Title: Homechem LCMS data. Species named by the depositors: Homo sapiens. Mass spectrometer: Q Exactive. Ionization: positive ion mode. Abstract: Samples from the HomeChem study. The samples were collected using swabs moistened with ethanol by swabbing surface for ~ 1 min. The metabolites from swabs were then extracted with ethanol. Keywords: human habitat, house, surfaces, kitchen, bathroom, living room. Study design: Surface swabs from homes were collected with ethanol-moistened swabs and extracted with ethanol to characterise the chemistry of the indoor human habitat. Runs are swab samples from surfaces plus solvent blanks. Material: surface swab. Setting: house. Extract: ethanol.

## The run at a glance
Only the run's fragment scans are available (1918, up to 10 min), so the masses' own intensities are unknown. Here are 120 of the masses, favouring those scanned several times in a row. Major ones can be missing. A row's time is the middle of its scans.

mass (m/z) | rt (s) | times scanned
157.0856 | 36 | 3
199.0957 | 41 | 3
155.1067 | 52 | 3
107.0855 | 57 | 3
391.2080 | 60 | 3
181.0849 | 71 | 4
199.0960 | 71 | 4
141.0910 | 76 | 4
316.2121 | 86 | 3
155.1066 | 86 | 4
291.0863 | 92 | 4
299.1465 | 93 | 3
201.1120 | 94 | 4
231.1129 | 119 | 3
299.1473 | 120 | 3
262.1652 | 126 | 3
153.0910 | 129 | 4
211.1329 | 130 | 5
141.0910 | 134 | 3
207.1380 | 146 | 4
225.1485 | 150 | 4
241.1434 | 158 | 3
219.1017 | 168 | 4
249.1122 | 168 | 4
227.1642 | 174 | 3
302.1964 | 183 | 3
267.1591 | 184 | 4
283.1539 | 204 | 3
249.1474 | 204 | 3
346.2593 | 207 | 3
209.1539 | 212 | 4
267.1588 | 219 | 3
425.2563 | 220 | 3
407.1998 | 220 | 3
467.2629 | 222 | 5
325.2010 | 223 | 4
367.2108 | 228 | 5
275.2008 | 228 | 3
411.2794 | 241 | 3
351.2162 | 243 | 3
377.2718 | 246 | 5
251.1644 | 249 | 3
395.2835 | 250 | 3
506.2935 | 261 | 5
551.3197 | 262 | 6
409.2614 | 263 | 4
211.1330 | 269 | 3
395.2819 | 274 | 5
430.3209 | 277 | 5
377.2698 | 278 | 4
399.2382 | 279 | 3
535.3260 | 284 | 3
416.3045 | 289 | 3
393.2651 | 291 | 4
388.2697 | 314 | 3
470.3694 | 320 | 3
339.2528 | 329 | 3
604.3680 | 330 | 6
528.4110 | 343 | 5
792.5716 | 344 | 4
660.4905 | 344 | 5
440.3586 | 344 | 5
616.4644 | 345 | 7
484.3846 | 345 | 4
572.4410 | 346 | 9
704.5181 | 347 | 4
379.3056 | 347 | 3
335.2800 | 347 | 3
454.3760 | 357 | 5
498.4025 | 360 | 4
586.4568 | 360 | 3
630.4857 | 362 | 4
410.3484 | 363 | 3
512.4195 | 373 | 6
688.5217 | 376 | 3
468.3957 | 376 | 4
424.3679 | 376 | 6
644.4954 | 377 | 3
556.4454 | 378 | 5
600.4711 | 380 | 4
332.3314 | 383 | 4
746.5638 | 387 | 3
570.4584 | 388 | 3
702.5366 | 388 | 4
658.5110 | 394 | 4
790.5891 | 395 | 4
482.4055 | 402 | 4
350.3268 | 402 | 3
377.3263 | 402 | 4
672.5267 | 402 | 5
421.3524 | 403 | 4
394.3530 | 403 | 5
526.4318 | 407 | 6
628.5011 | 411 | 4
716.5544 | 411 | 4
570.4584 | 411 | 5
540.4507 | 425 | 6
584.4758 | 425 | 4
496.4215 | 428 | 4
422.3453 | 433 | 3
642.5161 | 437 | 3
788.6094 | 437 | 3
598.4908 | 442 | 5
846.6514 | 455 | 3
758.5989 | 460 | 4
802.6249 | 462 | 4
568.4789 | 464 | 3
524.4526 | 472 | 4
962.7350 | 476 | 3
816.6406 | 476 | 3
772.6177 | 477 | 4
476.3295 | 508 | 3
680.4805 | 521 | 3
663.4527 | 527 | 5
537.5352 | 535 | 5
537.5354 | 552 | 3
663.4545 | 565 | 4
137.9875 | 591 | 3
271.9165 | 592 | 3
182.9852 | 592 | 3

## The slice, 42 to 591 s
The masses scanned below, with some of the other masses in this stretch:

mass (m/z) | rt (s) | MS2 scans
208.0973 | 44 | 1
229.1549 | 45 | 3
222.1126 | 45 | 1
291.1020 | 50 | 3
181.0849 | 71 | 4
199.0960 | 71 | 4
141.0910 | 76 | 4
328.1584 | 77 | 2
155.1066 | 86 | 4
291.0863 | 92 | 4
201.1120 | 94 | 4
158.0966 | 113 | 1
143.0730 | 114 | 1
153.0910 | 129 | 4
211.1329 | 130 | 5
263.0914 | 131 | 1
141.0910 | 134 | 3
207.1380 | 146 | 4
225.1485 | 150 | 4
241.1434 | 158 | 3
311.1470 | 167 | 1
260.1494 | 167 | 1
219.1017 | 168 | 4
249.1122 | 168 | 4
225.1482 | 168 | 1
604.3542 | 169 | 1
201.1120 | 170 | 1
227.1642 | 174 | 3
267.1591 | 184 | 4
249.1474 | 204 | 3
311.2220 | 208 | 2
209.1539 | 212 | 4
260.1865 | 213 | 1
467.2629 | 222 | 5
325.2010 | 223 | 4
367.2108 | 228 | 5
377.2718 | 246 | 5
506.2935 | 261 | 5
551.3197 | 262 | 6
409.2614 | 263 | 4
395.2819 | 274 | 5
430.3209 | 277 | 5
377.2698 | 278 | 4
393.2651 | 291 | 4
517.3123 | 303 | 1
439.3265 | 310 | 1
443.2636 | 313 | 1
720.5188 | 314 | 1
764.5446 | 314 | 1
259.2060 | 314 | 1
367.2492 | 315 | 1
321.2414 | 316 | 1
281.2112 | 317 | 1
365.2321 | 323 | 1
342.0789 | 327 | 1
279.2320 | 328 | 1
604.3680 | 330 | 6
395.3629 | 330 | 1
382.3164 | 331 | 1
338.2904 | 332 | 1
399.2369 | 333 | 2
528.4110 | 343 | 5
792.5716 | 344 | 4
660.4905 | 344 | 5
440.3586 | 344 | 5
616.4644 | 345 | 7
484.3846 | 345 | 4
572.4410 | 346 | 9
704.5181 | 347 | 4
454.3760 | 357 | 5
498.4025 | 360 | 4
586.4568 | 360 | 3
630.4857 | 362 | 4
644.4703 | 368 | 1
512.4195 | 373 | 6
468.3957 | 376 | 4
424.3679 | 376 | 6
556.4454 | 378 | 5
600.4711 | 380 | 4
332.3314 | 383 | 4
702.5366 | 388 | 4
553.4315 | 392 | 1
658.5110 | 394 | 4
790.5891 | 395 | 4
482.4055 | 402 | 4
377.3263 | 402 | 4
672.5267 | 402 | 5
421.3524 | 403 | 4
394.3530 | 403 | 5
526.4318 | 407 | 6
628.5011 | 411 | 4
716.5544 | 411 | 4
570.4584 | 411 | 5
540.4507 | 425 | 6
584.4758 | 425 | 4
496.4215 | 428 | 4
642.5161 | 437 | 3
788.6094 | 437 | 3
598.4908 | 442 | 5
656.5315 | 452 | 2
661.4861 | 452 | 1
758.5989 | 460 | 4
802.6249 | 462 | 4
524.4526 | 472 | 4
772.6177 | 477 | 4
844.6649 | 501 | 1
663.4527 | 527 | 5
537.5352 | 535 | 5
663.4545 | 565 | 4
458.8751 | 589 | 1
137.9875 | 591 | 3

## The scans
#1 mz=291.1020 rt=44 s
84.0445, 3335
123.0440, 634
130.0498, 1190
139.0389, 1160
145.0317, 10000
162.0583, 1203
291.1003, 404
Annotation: [M+H]+ of C11H18N2O5S. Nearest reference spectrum Glutamyl-S-allylcysteine, C(CSCC=C)(NC(=O)CCC(N)C(=O)O)C(=O)O; the fit is partial, so an isomer is as likely. Belongs to Organic acids and derivatives > Carboxylic acids and derivatives.
Peaks: m/z 291.1003 precursor; m/z 162.0583 C6H12NO2S+ loss of C5H7NO3; m/z 145.0317 C6H9O2S+ loss of C5H10N2O3; m/z 130.0498 C5H8NO3+ loss of C6H11NO2S; m/z 84.0445 C4H6NO+

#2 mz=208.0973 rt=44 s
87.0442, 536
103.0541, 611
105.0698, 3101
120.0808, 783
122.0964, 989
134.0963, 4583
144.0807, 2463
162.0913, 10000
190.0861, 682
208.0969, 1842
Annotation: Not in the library, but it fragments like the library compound (CC(O)CNC(Cc1ccccc1)C(=O)O) offset by -16.0313 = -CH4. That gives C11H13NO3 ([M+H]+). The formula is firmer than the structure.
Peaks: m/z 208.0969 precursor; m/z 190.0861 C11H12NO2+ loss of H2O; m/z 162.0913 C10H12NO+ loss of CH2O2; m/z 144.0807 C10H10N+ loss of CH2O2 + H2O; m/z 120.0808 C8H10N+ loss of C3H4O3; m/z 105.0698 C8H9+ loss of C3H5NO3; m/z 103.0541 C8H7+ loss of C3H7NO3

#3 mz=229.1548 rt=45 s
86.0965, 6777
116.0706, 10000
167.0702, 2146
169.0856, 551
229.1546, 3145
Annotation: Ion C11H21N2O3+, likely [M+H]+ of C11H20N2O3; structure open.
Peaks: m/z 229.1546 precursor; m/z 169.0856 C9H13O3+ loss of C2H8N2; m/z 116.0706 C5H10NO2+ loss of C6H11NO; m/z 86.0965 C5H12N+ loss of C6H9NO3
Possible structures for C11H20N2O3 [M+H]+ (probability): Leucylproline, CC(C)CC(N)C(=O)N1CCCC1C(=O)O, p=0.09; H-Ile-Pro-OH, CCC(C)C(N)C(=O)N1CCCC1C(=O)O, p=0.03; something else, p=0.88

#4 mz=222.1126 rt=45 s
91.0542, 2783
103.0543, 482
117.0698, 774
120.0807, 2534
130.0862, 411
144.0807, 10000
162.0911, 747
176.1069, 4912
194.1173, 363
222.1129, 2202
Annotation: Ion formula C12H16NO3+; adduct and structure open. Class: Carboxylic acids and derivatives.
Peaks: m/z 222.1129 precursor; m/z 176.1069 C11H14NO+ loss of CH2O2; m/z 162.0911 C10H12NO+ loss of C2H4O2; m/z 144.0807 C10H10N+ loss of C2H6O3; m/z 130.0862 C6H12NO2+ loss of C6H4O; m/z 120.0807 C8H10N+ loss of C4H6O3; m/z 117.0698 C9H9+ loss of C3H7NO3; m/z 103.0543 C8H7+ loss of C4H9NO3; m/z 91.0542 C7H7+ loss of C5H9NO3
Possible structures for C12H17NO4 [M+H-H2O]+ (probability): CC(NC(Cc1ccccc1)C(=O)O)C(O)O, p=0.18; something else, p=0.82

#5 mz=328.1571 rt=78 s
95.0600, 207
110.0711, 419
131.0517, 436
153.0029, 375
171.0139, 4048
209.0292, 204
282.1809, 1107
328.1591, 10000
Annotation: Fragments with one fitting formula: 110.0711 C5H8N3+, 95.0600 C5H7N2+. No confident formula. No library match.

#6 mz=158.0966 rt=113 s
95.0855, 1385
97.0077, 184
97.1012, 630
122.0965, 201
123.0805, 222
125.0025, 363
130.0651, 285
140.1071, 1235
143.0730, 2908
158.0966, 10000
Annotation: Ion formula C11H12N+; adduct and structure open. May be an in-source fragment.

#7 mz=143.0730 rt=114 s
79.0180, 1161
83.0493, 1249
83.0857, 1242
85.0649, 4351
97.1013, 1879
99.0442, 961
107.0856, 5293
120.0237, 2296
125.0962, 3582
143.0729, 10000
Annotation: No confident formula. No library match.

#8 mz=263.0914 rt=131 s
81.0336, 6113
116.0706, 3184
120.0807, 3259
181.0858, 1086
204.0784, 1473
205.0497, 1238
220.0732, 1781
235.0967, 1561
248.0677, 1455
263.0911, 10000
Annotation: Losses from the precursor: CO to 235.0967. Fragments with one fitting formula: 120.0807 C8H10N+, 116.0706 C5H10NO2+, 81.0336 C5H5O+. No confident formula. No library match.

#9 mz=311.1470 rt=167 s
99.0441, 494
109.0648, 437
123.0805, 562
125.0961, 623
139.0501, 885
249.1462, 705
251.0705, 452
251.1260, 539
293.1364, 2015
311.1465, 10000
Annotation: Ion C14H24NaO6+, likely [M+Na]+ of C14H24O6; structure open.
Peaks: m/z 311.1465 precursor; m/z 293.1364 C14H22NaO5+ loss of H2O; m/z 251.1260 C12H20NaO4+ loss of C2H4O2; m/z 249.1462 C13H22NaO3+ loss of CH2O3; m/z 125.0961 C8H13O+ loss of C6H11NaO5; m/z 123.0805 C8H11O+ loss of C6H13NaO5; m/z 109.0648 C7H9O+; m/z 99.0441 C5H7O2+
Possible structures for C14H24O6 [M+Na]+ (probability): 3,10-dihydroxy-4,9-dimethyldodec-6-enedioic acid, CC(CC=CCC(C)C(O)CC(=O)O)C(O)CC(=O)O, p=0.27; something else, p=0.73

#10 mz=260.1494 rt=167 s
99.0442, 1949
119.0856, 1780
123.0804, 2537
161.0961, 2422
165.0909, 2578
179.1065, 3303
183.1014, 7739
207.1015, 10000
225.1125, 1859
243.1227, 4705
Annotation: Ion C12H22NO5+, likely [M+NH4]+ of C12H18O5; structure open.
Peaks: m/z 243.1227 C12H19O5+ loss of NH3; m/z 225.1125 C12H17O4+ loss of H2O + NH3; m/z 207.1015 C12H15O3+ loss of 2 H2O + NH3; m/z 183.1014 C10H15O3+ loss of C2H7NO2; m/z 179.1065 C11H15O2+; m/z 165.0909 C10H13O2+; m/z 161.0961 C11H13O+; m/z 123.0804 C8H11O+ loss of C4H11NO4; m/z 119.0856 C9H11+; m/z 99.0442 C5H7O2+ loss of C7H15NO3
Possible structures for C12H18O5 [M+NH4]+ (probability): O=C(O)CC1CCC2OC3CC2(CCC3O)O1, p=0.09; 8-hydroxy-2,7-dimethyldeca-2,4-dienedioic acid, CC(=CC=CCC(C)C(O)CC(=O)O)C(=O)O, p=0.04; something else, p=0.87

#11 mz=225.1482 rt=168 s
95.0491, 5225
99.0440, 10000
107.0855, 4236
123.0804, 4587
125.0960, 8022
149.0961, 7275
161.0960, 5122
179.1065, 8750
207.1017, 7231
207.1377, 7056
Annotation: Ion formula C13H21O3+; adduct and structure open.
Peaks: m/z 207.1377 C13H19O2+ loss of H2O; m/z 179.1065 C11H15O2+ loss of C2H6O; m/z 161.0960 C11H13O+; m/z 149.0961 C10H13O+ loss of C3H8O2; m/z 125.0960 C8H13O+ loss of C5H8O2; m/z 123.0804 C8H11O+ loss of C5H10O2; m/z 107.0855 C8H11+ loss of C5H10O3; m/z 99.0440 C5H7O2+ loss of C8H14O; m/z 95.0491 C6H7O+ loss of C7H14O2

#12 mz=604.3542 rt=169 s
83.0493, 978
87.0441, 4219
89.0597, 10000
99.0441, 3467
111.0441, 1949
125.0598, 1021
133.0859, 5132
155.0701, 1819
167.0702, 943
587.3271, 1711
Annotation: Ion C26H54NO14+, likely [M+NH4]+ of C26H50O14; structure open.
Peaks: m/z 587.3271 C26H51O14+ loss of NH3; m/z 167.0702 C9H11O3+; m/z 155.0701 C8H11O3+; m/z 133.0859 C6H13O3+; m/z 125.0598 C7H9O2+; m/z 111.0441 C6H7O2+; m/z 99.0441 C5H7O2+; m/z 89.0597 C4H9O2+; m/z 87.0441 C4H7O2+; m/z 83.0493 C5H7O+

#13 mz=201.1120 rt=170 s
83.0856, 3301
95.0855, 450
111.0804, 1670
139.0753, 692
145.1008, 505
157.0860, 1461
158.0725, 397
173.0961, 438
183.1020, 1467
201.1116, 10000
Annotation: Ion formula C10H17O4+; adduct and structure open. May be an in-source fragment.
Peaks: m/z 201.1116 precursor; m/z 183.1020 C10H15O3+ loss of H2O; m/z 157.0860 C8H13O3+ loss of C2H4O; m/z 139.0753 C8H11O2+ loss of C2H6O2; m/z 111.0804 C7H11O+ loss of C3H6O3; m/z 95.0855 C7H11+ loss of C3H6O4; m/z 83.0856 C6H11+ loss of C4H6O4

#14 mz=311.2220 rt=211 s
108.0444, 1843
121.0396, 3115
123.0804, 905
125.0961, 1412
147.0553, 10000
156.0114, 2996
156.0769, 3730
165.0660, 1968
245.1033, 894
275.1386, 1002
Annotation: Ion formula C18H31O4+; adduct and structure open. A better scan would help confirm this. Much of the strong signal is not assigned to this ion.

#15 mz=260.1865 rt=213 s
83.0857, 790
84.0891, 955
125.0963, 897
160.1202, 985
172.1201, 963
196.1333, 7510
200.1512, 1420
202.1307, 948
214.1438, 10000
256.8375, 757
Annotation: Ion formula C13H26NO4+; adduct and structure open. A better scan would help confirm this.
Peaks: m/z 214.1438 C11H20NO3+ loss of C2H6O; m/z 196.1333 C11H18NO2+; m/z 125.0963 C8H13O+ loss of C5H13NO3; m/z 83.0857 C6H11+ loss of C7H15NO4

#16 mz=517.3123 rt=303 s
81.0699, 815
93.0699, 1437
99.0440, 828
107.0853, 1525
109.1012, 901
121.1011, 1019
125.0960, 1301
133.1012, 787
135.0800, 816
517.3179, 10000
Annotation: Formula candidates: C25H45N2O9+ 0.60. Under C25H45N2O9+: peaks explained: 135.0800 C9H11O+, 133.1012 C10H13+, 125.0960 C8H13O+, 121.1011 C9H13+, 109.1012 C8H13+, 107.0853 C8H11+, 99.0440 C5H7O2+, 93.0699 C7H9+, 81.0699 C6H9+. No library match.

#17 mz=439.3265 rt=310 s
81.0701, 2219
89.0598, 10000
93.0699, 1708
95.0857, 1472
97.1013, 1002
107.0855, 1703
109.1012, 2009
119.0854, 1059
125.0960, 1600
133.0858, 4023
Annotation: Ion formula probably C22H47O8+. Another ion of the same compound would help confirm this.
Peaks: m/z 133.0858 C6H13O3+; m/z 125.0960 C8H13O+; m/z 119.0854 C9H11+; m/z 109.1012 C8H13+; m/z 107.0855 C8H11+; m/z 97.1013 C7H13+; m/z 95.0857 C7H11+; m/z 93.0699 C7H9+; m/z 89.0598 C4H9O2+; m/z 81.0701 C6H9+

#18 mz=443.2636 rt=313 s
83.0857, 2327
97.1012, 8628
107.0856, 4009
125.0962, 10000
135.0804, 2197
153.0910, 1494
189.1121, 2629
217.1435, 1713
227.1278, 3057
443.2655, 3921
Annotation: Ion formula C23H39O8+; adduct and structure open.
Peaks: m/z 443.2655 precursor; m/z 227.1278 C12H19O4+; m/z 217.1435 C11H21O4+; m/z 189.1121 C9H17O4+; m/z 153.0910 C9H13O2+; m/z 135.0804 C9H11O+; m/z 125.0962 C8H13O+; m/z 107.0856 C8H11+; m/z 97.1012 C7H13+; m/z 83.0857 C6H11+

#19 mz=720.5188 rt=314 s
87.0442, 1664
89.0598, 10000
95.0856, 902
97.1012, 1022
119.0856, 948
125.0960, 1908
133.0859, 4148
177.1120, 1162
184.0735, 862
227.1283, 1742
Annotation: Formula candidates: C38H75NO9P+ 0.58. Top candidate: [M+H]+ of C38H74NO9P. Under C38H75NO9P+: peaks explained: 227.1283 C12H19O4+, 184.0735 C5H15NO4P+, 125.0960 C8H13O+, 119.0856 C9H11+, 97.1012 C7H13+, 95.0856 C7H11+, 87.0442 C4H7O2+. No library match.

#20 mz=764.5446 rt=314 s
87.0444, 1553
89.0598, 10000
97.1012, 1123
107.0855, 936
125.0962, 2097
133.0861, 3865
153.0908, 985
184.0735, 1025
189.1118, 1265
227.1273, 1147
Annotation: Fragments with one fitting formula: 133.0861 C6H13O3+, 125.0962 C8H13O+, 107.0855 C8H11+, 97.1012 C7H13+, 89.0598 C4H9O2+, 87.0444 C4H7O2+. No confident formula. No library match.

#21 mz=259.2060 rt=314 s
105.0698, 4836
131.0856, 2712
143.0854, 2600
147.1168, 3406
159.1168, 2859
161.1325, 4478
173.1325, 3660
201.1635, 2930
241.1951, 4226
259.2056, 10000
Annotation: Ion formula C18H27O+; adduct and structure open. Class: Fatty Acyls.
Peaks: m/z 259.2056 precursor; m/z 241.1951 C18H25+ loss of H2O; m/z 201.1635 C15H21+ loss of C3H6O; m/z 173.1325 C13H17+ loss of C5H10O; m/z 161.1325 C12H17+ loss of C6H10O; m/z 159.1168 C12H15+ loss of C6H12O; m/z 147.1168 C11H15+ loss of C7H12O; m/z 143.0854 C11H11+ loss of C7H16O; m/z 131.0856 C10H11+ loss of C8H16O; m/z 105.0698 C8H9+ loss of C10H18O

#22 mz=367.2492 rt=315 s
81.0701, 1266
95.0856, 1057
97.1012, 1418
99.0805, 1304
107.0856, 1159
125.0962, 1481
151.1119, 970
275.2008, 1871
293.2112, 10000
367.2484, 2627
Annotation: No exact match. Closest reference: FA 18:2;O3 ([M+H-H2O]+ 311.2217), shifted by +56.0262 (+C3H4O). That gives C21H35O5+. The formula is firmer than the structure.
Peaks: m/z 367.2484 precursor; m/z 293.2112 C18H29O3+ loss of C3H6O2; m/z 275.2008 C18H27O2+ loss of C3H8O3; m/z 151.1119 C10H15O+; m/z 125.0962 C8H13O+; m/z 107.0856 C8H11+; m/z 97.1012 C7H13+; m/z 95.0856 C7H11+; m/z 81.0701 C6H9+

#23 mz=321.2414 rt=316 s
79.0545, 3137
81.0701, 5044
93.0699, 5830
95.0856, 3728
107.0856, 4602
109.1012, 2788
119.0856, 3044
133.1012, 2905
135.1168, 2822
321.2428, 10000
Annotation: Ion formula C20H33O3+; adduct and structure open.
Peaks: m/z 321.2428 precursor; m/z 135.1168 C10H15+ loss of C10H18O3; m/z 133.1012 C10H13+ loss of C10H20O3; m/z 119.0856 C9H11+; m/z 109.1012 C8H13+; m/z 107.0856 C8H11+; m/z 95.0856 C7H11+; m/z 93.0699 C7H9+; m/z 81.0701 C6H9+; m/z 79.0545 C6H7+

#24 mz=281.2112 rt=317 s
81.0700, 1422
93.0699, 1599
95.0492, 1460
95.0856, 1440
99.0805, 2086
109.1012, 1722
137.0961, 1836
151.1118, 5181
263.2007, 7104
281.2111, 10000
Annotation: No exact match. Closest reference: FA 18:2;O ([M+H]+ 297.2424), shifted by -16.0313 (-CH4). Likely C17H28O3, observed as [M+H]+. The scaffold is a hypothesis.
Peaks: m/z 281.2111 precursor; m/z 263.2007 C17H27O2+ loss of H2O; m/z 151.1118 C10H15O+ loss of C7H14O2; m/z 137.0961 C9H13O+ loss of C8H16O2; m/z 109.1012 C8H13+ loss of C9H16O3; m/z 99.0805 C6H11O+ loss of C11H18O2; m/z 95.0856 C7H11+ loss of C10H18O3; m/z 95.0492 C6H7O+ loss of C11H22O2; m/z 93.0699 C7H9+ loss of C10H20O3; m/z 81.0700 C6H9+

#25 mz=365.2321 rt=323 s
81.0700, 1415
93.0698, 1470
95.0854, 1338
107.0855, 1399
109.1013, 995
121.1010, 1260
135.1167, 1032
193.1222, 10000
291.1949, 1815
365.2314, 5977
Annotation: Ion formula C21H33O5+; adduct and structure open.
Peaks: m/z 365.2314 precursor; m/z 291.1949 C18H27O3+ loss of C3H6O2; m/z 193.1222 C12H17O2+ loss of C9H16O3; m/z 135.1167 C10H15+; m/z 121.1010 C9H13+; m/z 109.1013 C8H13+; m/z 107.0855 C8H11+; m/z 95.0854 C7H11+; m/z 93.0698 C7H9+; m/z 81.0700 C6H9+

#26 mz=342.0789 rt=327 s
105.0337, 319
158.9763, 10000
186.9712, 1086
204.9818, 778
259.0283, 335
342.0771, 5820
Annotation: Best structure, with high confidence: Propiconazole, CCCC1COC(Cn2cncn2)(c2ccc(Cl)cc2Cl)O1 (C15H17Cl2N3O2, [M+H]+).
Peaks: m/z 342.0771 precursor; m/z 204.9818 C8H7Cl2O2+ loss of C7H11N3; m/z 186.9712 C8H5Cl2O+ loss of C7H13N3O; m/z 158.9763 C7H5Cl2+ loss of C8H13N3O2
Possible structures for C15H17Cl2N3O2 [M+H]+ (probability): Propiconazole, CCCC1COC(Cn2cncn2)(c2ccc(Cl)cc2Cl)O1, p=0.95; something else, p=0.05

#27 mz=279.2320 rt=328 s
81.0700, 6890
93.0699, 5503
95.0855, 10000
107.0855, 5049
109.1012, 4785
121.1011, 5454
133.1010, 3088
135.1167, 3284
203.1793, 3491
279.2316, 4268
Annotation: Ion formula C18H31O2+; adduct and structure open. Class: Fatty Acyls.
Peaks: m/z 279.2316 precursor; m/z 203.1793 C15H23+ loss of C3H8O2; m/z 135.1167 C10H15+ loss of C8H16O2; m/z 133.1010 C10H13+ loss of C8H18O2; m/z 121.1011 C9H13+ loss of C9H18O2; m/z 109.1012 C8H13+ loss of C10H18O2; m/z 107.0855 C8H11+ loss of C10H20O2; m/z 95.0855 C7H11+ loss of C11H20O2; m/z 93.0699 C7H9+ loss of C11H22O2; m/z 81.0700 C6H9+ loss of C12H22O2

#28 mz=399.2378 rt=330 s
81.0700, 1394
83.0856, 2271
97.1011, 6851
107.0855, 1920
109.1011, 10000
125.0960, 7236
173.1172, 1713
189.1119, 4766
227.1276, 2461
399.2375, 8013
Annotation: Ion formula C21H35O7+; adduct and structure open. May be an in-source fragment.
Peaks: m/z 399.2375 precursor; m/z 227.1276 C12H19O4+ loss of C9H16O3; m/z 189.1119 C9H17O4+; m/z 173.1172 C9H17O3+; m/z 125.0960 C8H13O+; m/z 109.1011 C8H13+; m/z 107.0855 C8H11+; m/z 97.1011 C7H13+; m/z 83.0856 C6H11+; m/z 81.0700 C6H9+

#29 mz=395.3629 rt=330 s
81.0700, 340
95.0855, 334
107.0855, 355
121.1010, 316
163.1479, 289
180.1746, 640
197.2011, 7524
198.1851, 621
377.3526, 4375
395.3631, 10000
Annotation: Ion formula probably C24H47N2O2+.
Peaks: m/z 395.3631 precursor; m/z 377.3526 C24H45N2O+ loss of H2O; m/z 198.1851 C12H24NO+ loss of C12H23NO; m/z 197.2011 C12H25N2+ loss of C12H22O2; m/z 180.1746 C12H22N+; m/z 121.1010 C9H13+; m/z 107.0855 C8H11+; m/z 95.0855 C7H11+; m/z 81.0700 C6H9+

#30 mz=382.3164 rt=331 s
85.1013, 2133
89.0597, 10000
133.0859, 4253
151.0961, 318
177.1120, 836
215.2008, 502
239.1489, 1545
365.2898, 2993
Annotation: Ion C19H44NO6+, likely [M+NH4]+ of C19H40O6; structure open. Class: Organooxygen compounds.
Peaks: m/z 365.2898 C19H41O6+ loss of NH3; m/z 239.1489 C10H23O6+ loss of C9H21N; m/z 177.1120 C8H17O4+; m/z 133.0859 C6H13O3+; m/z 89.0597 C4H9O2+; m/z 85.1013 C6H13+

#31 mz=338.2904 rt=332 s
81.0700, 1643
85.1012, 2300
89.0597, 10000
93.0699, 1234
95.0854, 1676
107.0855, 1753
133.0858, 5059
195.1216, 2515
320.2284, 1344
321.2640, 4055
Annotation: Ion C17H40NO5+, likely [M+NH4]+ of C17H36O5; structure open. Class: Organooxygen compounds.
Peaks: m/z 321.2640 C17H37O5+ loss of NH3; m/z 107.0855 C8H11+; m/z 95.0854 C7H11+; m/z 93.0699 C7H9+; m/z 85.1012 C6H13+; m/z 81.0700 C6H9+
Possible structures for C17H36O5 [M+NH4]+ (probability): 2-[2-[2-(2-nonoxyethoxy)ethoxy]ethoxy]ethanol, CCCCCCCCCOCCOCCOCCOCCO, p=0.13; something else, p=0.87

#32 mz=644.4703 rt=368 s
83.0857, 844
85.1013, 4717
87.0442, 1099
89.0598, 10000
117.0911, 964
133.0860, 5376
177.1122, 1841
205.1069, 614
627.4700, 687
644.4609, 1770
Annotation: Fragments with one fitting formula: 133.0860 C6H13O3+, 117.0911 C6H13O2+, 89.0598 C4H9O2+, 87.0442 C4H7O2+, 85.1013 C6H13+, 83.0857 C6H11+. Formula candidates: C35H66NO9+ 0.18. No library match.

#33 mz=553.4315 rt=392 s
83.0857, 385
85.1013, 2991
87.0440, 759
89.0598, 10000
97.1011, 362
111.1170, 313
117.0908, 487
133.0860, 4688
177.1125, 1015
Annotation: Ion formula probably C29H61O9+.
Peaks: m/z 177.1125 C8H17O4+; m/z 133.0860 C6H13O3+; m/z 117.0908 C6H13O2+; m/z 89.0598 C4H9O2+; m/z 87.0440 C4H7O2+; m/z 85.1013 C6H13+

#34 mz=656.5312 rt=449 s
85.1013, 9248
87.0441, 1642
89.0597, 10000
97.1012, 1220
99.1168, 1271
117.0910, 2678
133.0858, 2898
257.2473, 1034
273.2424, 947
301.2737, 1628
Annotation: Tentatively CCCCCCCCCCCCCCCCOCCOCCOCCOCCOCCOCCOCCOCCOCCO or a related isomer (C34H70O10, [M+NH4]+). Class: Organooxygen compounds.
Peaks: m/z 301.2737 C18H37O3+; m/z 273.2424 C16H33O3+; m/z 257.2473 C16H33O2+; m/z 117.0910 C6H13O2+; m/z 99.1168 C7H15+; m/z 97.1012 C7H13+; m/z 87.0441 C4H7O2+; m/z 85.1013 C6H13+

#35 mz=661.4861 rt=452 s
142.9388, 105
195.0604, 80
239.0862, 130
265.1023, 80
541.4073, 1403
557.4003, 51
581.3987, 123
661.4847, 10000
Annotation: Comes out with scan 34, and together they fit one molecule, C34H70O10, as [M+NH4]+ there and [M+Na]+ here. Tentatively CCCCCCCCCCCCCCCCOCCOCCOCCOCCOCCOCCOCCOCCOCCO or a related isomer (C34H70O10, [M+Na]+). Another ion of the same compound would help confirm this.
Peaks: m/z 661.4847 precursor; m/z 541.4073 C29H58NaO7+ loss of C5H12O3

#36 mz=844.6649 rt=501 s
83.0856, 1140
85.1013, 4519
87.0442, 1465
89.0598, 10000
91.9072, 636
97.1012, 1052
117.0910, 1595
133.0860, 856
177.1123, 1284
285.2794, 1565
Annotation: Fragments with one fitting formula: 133.0860 C6H13O3+, 117.0910 C6H13O2+, 97.1012 C7H13+, 89.0598 C4H9O2+, 87.0442 C4H7O2+, 85.1013 C6H13+, 83.0856 C6H11+. No confident formula. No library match.

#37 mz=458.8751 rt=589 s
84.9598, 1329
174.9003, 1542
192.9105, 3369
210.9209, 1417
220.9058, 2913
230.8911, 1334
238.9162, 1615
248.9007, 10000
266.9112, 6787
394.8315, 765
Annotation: Likely inorganic or metal-containing ion.

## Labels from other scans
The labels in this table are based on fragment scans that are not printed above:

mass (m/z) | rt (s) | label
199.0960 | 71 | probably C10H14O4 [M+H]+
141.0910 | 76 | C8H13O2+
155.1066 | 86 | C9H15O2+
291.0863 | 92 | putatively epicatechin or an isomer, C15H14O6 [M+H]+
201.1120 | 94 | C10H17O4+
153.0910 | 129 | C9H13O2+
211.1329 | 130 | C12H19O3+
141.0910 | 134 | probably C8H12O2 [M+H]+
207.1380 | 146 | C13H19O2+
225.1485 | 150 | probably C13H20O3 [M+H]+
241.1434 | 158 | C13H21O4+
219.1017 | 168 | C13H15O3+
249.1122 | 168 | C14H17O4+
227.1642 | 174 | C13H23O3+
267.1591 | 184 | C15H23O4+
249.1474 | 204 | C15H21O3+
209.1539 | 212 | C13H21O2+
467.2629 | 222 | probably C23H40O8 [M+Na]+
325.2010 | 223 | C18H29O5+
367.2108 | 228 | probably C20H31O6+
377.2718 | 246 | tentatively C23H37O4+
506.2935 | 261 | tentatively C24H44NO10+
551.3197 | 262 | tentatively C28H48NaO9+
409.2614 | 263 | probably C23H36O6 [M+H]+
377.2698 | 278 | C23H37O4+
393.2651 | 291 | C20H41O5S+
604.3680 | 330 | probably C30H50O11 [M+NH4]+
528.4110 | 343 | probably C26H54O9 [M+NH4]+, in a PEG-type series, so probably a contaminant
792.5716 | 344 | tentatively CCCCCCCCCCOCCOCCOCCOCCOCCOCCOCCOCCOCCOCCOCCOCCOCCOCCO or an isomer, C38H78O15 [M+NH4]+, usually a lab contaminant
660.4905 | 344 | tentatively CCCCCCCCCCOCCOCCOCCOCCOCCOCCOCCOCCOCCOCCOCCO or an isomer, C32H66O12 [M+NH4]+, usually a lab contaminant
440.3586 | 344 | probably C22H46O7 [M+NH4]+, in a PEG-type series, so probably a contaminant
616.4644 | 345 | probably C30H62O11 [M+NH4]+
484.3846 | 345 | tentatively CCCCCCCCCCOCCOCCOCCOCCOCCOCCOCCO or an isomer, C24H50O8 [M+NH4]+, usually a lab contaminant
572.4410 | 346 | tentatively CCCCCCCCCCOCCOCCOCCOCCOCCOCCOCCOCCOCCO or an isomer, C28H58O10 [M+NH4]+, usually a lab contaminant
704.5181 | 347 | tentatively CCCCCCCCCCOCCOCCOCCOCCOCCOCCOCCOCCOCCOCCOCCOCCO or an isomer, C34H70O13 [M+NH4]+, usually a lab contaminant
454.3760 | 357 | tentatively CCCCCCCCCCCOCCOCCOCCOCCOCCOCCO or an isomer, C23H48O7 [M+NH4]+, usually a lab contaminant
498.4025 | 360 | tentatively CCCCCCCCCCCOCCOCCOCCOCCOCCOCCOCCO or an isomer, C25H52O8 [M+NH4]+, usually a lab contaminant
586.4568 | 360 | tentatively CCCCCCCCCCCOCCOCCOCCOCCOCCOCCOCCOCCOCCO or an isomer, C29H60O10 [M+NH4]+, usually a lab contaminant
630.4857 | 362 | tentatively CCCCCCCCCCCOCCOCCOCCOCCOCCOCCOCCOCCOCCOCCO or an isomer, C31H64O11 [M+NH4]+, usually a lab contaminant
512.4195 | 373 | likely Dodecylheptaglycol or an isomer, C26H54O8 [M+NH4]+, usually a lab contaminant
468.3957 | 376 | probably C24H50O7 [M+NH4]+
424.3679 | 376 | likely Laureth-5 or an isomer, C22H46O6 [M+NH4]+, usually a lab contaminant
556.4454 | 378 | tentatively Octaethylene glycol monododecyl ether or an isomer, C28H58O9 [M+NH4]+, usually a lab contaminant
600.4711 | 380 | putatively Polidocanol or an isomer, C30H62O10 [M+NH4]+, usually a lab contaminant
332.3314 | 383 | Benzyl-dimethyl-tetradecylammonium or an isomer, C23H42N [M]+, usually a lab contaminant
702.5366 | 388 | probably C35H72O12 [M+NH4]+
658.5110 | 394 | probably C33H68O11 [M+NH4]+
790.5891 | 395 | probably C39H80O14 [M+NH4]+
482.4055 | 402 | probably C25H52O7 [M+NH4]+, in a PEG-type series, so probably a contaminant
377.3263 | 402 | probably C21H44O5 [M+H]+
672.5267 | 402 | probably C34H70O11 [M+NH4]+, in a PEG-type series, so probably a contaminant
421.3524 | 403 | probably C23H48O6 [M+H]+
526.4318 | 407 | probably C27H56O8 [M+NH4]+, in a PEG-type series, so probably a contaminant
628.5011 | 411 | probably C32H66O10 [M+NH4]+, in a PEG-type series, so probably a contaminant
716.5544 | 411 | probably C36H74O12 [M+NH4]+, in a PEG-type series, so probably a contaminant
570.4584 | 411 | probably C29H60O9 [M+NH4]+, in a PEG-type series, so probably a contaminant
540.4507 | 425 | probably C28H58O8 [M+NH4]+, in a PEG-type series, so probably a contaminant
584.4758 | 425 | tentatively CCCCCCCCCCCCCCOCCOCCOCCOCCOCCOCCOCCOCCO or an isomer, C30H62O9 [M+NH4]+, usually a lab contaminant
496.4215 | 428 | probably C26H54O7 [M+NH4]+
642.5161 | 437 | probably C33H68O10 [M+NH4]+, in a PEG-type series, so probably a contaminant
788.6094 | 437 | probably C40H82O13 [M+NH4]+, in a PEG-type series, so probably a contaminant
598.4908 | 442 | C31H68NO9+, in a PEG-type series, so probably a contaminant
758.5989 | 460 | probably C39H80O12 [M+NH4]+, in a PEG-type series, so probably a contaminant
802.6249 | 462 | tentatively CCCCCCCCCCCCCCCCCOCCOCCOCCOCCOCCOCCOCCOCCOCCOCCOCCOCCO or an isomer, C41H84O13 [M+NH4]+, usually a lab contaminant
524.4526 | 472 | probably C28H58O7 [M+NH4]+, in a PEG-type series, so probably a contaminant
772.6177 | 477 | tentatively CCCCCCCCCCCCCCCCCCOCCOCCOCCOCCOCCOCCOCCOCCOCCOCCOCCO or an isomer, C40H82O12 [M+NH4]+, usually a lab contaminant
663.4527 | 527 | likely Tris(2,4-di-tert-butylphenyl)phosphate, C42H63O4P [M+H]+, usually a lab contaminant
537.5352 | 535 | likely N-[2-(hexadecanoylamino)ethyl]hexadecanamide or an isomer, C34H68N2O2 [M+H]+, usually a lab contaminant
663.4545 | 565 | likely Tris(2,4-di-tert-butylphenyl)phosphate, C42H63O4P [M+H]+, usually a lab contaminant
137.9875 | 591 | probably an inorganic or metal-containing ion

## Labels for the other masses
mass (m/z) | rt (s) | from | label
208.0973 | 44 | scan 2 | probably C11H13NO3 [M+H]+
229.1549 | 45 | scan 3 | probably C11H20N2O3 [M+H]+
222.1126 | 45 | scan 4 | C12H16NO3+
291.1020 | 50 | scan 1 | tentatively Glutamyl-S-allylcysteine or an isomer, C11H18N2O5S [M+H]+
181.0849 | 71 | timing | probably [M+H-H2O]+ of the molecule that gives 199.0960 (C10H14O4)
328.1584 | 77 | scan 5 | no label
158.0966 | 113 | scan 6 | probably C11H12N+
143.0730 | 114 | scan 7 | no label
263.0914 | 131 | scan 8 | no label
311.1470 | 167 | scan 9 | probably C14H24O6 [M+Na]+
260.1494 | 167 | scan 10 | probably C12H18O5 [M+NH4]+
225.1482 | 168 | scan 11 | C13H21O3+
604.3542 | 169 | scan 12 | probably C26H50O14 [M+NH4]+
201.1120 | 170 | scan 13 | C10H17O4+
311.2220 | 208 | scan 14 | probably C18H31O4+ (the spectrum may be mixed)
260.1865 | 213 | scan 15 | probably C13H26NO4+
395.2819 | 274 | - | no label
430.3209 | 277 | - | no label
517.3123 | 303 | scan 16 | no label
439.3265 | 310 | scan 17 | tentatively C22H47O8+
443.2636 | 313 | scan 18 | C23H39O8+
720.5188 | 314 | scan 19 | no label
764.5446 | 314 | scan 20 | no label
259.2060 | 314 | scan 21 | C18H27O+
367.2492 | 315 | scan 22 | C21H35O5+
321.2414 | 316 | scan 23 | C20H33O3+
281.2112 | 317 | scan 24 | probably C17H28O3 [M+H]+
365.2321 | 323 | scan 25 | C21H33O5+
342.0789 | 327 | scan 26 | Propiconazole, C15H17Cl2N3O2 [M+H]+
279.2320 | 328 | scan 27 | C18H31O2+
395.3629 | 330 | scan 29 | tentatively C24H47N2O2+
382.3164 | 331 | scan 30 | probably C19H40O6 [M+NH4]+, in a PEG-type series, so probably a contaminant
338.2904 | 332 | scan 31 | probably C17H36O5 [M+NH4]+, in a PEG-type series, so probably a contaminant
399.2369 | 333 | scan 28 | C21H35O7+
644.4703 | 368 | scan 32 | no label
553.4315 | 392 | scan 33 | tentatively C29H61O9+
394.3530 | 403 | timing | probably [M+NH4]+ of the molecule that gives 377.3263 (C21H44O5)
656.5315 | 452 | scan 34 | tentatively CCCCCCCCCCCCCCCCOCCOCCOCCOCCOCCOCCOCCOCCOCCO or an isomer, C34H70O10 [M+NH4]+, usually a lab contaminant
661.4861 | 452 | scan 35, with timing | probably [M+Na]+ of the molecule that gives 656.5315 (tentatively CCCCCCCCCCCCCCCCOCCOCCOCCOCCOCCOCCOCCOCCOCCO or an isomer), usually a lab contaminant
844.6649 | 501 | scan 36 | no label
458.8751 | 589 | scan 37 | probably an inorganic or metal-containing ion

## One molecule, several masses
- At 71 s, 2 masses probably come from one molecule, C10H14O4: 199.0960 [M+H]+ and 181.0849 [M+H-H2O]+.
- At 402 s, 2 masses probably come from one molecule, C21H44O5: 377.3263 [M+H]+ and 394.3530 [M+NH4]+.
- At 452 s, 2 masses probably come from one molecule, tentatively CCCCCCCCCCCCCCCCOCCOCCOCCOCCOCCOCCOCCOCCOCCO or an isomer (C34H70O10), usually a lab contaminant: 656.5315 [M+NH4]+ and 661.4861 [M+Na]+.